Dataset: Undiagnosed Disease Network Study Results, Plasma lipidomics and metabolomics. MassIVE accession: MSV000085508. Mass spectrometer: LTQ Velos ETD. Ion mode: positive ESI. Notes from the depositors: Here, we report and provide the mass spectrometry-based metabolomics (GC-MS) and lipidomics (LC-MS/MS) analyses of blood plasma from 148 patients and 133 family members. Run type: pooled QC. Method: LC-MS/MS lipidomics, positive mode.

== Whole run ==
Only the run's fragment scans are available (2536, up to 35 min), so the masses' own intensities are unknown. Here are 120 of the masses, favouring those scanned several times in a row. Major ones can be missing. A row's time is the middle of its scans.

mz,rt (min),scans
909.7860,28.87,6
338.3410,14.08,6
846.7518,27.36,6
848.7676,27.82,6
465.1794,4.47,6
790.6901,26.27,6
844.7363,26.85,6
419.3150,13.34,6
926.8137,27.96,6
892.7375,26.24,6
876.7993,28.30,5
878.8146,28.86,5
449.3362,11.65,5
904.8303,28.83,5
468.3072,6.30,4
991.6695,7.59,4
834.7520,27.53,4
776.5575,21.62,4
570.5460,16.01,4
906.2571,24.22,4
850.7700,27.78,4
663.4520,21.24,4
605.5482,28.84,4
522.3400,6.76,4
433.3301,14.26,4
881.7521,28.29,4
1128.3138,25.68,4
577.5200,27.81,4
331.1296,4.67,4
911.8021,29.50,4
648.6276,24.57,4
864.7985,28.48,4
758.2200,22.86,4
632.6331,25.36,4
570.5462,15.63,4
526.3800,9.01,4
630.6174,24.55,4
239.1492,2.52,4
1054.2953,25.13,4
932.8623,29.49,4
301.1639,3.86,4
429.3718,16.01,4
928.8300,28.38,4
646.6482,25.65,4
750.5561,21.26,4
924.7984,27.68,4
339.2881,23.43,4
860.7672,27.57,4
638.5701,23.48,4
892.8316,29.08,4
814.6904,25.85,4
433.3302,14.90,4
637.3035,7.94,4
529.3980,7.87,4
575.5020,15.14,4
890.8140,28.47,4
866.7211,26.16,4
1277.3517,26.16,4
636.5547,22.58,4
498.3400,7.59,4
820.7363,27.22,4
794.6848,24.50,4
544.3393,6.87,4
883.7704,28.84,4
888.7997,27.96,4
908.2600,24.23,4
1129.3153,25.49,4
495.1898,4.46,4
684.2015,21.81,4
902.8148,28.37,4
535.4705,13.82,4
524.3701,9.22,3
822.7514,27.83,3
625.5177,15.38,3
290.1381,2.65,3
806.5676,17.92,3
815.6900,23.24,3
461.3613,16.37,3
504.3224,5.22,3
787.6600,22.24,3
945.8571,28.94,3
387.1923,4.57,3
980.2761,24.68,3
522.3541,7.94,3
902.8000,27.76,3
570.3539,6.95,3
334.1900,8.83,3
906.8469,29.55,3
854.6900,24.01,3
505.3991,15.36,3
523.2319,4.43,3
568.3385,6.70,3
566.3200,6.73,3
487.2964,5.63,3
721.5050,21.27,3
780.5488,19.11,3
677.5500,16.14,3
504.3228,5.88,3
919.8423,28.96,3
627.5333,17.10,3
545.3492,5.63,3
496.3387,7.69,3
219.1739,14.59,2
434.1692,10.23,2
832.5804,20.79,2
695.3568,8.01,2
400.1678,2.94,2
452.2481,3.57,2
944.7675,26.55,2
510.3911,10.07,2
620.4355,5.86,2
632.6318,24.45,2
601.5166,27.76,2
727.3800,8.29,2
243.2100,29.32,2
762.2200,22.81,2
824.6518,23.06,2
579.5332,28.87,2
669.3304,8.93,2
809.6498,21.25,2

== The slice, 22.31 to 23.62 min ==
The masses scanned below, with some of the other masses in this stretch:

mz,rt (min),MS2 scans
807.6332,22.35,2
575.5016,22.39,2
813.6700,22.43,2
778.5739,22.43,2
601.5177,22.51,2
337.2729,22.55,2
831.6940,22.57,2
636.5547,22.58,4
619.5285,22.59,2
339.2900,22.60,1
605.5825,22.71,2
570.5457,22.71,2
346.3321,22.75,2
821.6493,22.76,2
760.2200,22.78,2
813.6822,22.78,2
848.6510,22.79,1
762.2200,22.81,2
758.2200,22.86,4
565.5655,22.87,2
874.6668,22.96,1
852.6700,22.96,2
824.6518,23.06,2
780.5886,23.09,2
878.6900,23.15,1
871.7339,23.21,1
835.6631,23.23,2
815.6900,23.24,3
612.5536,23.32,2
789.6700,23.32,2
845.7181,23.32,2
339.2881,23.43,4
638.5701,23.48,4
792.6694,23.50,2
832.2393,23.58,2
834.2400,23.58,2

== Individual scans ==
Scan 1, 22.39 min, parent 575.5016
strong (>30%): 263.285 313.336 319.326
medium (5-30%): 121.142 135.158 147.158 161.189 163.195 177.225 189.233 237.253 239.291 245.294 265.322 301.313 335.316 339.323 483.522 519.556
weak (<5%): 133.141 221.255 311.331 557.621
Composition C37H67O4+; not identified further. This scan alone may not settle the call.

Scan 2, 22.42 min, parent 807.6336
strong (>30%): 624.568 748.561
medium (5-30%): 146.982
Tentatively the lipid SM 40:2;O2 (C45H89N2O6P, [M+Na]+). Estimated probability 0.51.
Peak assignments:
- m/z 146.982 C2H5NaO4P+
- m/z 748.561 C42H80NNaO6P+ loss of C3H9N

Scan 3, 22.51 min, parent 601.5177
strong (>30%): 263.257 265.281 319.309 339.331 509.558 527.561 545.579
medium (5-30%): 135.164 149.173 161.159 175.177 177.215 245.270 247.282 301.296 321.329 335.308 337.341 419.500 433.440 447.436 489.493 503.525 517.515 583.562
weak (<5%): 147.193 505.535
Tentative composition C39H69O4+. This scan alone may not settle the call.

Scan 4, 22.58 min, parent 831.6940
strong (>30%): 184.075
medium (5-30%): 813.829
Ion C47H96N2O7P+, likely [M+H]+ of C47H95N2O7P; structure open. Estimated probability 0.78.
Peak assignments:
- m/z 184.075 C12H10NO+

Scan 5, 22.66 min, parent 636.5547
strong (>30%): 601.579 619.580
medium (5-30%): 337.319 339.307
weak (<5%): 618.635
Likely inorganic or metal-containing ion. Estimated probability 0.80.

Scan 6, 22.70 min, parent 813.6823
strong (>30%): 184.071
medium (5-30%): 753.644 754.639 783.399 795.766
Composition C47H94N2O6P+; not identified further. This scan alone may not settle the call.

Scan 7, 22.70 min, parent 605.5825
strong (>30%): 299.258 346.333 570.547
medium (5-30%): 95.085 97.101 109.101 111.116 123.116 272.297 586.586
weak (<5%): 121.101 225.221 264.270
Likely inorganic or metal-containing ion. This scan alone may not settle the call. Estimated probability 0.78.

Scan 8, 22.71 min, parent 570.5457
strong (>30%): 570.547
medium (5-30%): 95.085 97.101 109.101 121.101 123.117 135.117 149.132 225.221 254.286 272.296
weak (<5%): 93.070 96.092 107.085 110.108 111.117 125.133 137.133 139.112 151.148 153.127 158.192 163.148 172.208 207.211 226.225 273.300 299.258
Small ions: 163.148 C12H19+, 153.127 C10H17O+, 151.148 C11H19+, 149.132 C11H17+, 139.112 C9H15O+, 137.133 C10H17+, 135.117 C10H15+, 125.133 C9H17+, 123.117 C9H15+, 121.101 C9H13+, 111.117 C8H15+, 109.101 C8H13+, 107.085 C8H11+, 97.101 C7H13+, 95.085 C7H11+, 93.070 C7H9+. No formula scored well. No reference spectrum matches.

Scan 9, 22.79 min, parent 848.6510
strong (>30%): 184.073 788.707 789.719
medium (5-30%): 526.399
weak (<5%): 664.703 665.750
Level 3: PC O-42:6 | C50H90NO7P | [M+H]+.
Peak assignments:
- m/z 184.073 C5H15NO4P+

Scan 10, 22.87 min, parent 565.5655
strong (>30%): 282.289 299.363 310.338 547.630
Tentative composition C36H73N2O2+. This scan alone may not settle the call. Much of the strong signal is not assigned to this ion.

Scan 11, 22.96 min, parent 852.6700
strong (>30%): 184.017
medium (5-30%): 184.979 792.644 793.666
Tentative composition C50H93NO7P+. The selected precursor is its M+2 isotope peak.

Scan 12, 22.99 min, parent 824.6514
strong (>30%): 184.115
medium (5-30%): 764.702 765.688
Tentative composition C48H91NO7P+. Much of the strong signal is not assigned to this ion.

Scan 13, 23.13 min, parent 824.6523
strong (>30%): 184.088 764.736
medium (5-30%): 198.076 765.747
Tentative composition C48H91NO7P+. This scan alone may not settle the call. Estimated probability 0.70.
Peak assignments:
- m/z 198.076 C9H12NO4+

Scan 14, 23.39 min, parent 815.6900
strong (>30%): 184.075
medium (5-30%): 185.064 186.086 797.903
Tentative composition C47H94N2O6P+. The selected precursor is its M+2 isotope peak. Estimated probability 0.53.

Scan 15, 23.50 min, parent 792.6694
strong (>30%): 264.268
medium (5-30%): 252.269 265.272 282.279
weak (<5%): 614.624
Likely the lipid HexCer 42:2;O2 (C48H91NO8, [M+H-H2O]+). Estimated probability 0.82.
Peak assignments:
- m/z 252.269 C17H34N+
- m/z 264.268 C18H34N+
- m/z 282.279 C18H36NO+
- m/z 614.624 C42H80NO+

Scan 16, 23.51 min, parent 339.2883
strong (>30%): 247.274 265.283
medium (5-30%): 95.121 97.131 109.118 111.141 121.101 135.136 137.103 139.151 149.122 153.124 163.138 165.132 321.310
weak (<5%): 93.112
Composition C21H39O3+; not identified further. This scan alone may not settle the call.

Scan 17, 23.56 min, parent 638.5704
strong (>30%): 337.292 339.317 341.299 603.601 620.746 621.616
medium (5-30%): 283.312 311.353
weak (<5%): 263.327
Tentative composition C39H76NO5+. Much of the strong signal is not assigned to this ion.

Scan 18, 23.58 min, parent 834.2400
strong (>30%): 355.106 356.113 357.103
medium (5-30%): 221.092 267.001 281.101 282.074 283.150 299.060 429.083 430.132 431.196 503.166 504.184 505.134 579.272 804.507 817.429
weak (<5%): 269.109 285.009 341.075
Likely siloxane background ion. This scan alone may not settle the call. Estimated probability 0.93.

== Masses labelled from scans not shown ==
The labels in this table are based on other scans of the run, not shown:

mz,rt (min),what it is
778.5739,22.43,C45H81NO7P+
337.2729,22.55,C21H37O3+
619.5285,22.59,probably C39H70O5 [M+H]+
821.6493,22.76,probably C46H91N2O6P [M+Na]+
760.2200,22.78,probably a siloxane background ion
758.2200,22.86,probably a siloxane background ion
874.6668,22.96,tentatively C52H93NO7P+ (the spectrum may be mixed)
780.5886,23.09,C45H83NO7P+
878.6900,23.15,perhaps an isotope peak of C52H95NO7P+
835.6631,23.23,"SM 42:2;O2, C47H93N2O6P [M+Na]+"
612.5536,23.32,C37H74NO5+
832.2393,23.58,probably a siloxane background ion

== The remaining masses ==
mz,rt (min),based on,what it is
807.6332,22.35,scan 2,"tentatively SM 40:2;O2, C45H89N2O6P [M+Na]+"
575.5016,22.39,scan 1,probably C37H67O4+
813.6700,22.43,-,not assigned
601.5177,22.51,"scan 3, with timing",probably [M+H-H2O]+ of the molecule that gives 619.5285 (C39H70O5)
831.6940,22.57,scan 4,probably C47H95N2O7P [M+H]+
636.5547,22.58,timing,probably [M+NH4]+ of the molecule that gives 619.5285 (C39H70O5)
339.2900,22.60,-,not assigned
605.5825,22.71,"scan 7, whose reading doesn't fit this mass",not assigned
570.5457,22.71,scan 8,not assigned
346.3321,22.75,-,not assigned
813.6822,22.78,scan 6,probably C47H94N2O6P+
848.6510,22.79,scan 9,"PC O-42:6, C50H90NO7P [M+H]+"
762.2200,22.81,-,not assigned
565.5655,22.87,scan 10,tentatively C36H73N2O2+ (the spectrum may be mixed)
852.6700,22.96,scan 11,perhaps an isotope peak of C50H93NO7P+
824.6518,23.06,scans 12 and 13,tentatively C48H91NO7P+ (the spectrum may be mixed)
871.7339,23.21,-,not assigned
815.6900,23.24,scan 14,perhaps an isotope peak of C47H94N2O6P+
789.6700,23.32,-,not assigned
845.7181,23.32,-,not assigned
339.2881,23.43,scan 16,probably C21H39O3+
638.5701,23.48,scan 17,tentatively C39H76NO5+ (the spectrum may be mixed)
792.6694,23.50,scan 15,"likely HexCer 42:2;O2, C48H91NO8 [M+H-H2O]+"
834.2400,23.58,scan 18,probably a siloxane background ion

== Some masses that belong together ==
- At 22.59 min, 3 masses probably come from one molecule, C39H70O5: 619.5285 [M+H]+, 636.5547 [M+NH4]+ and 601.5177 [M+H-H2O]+.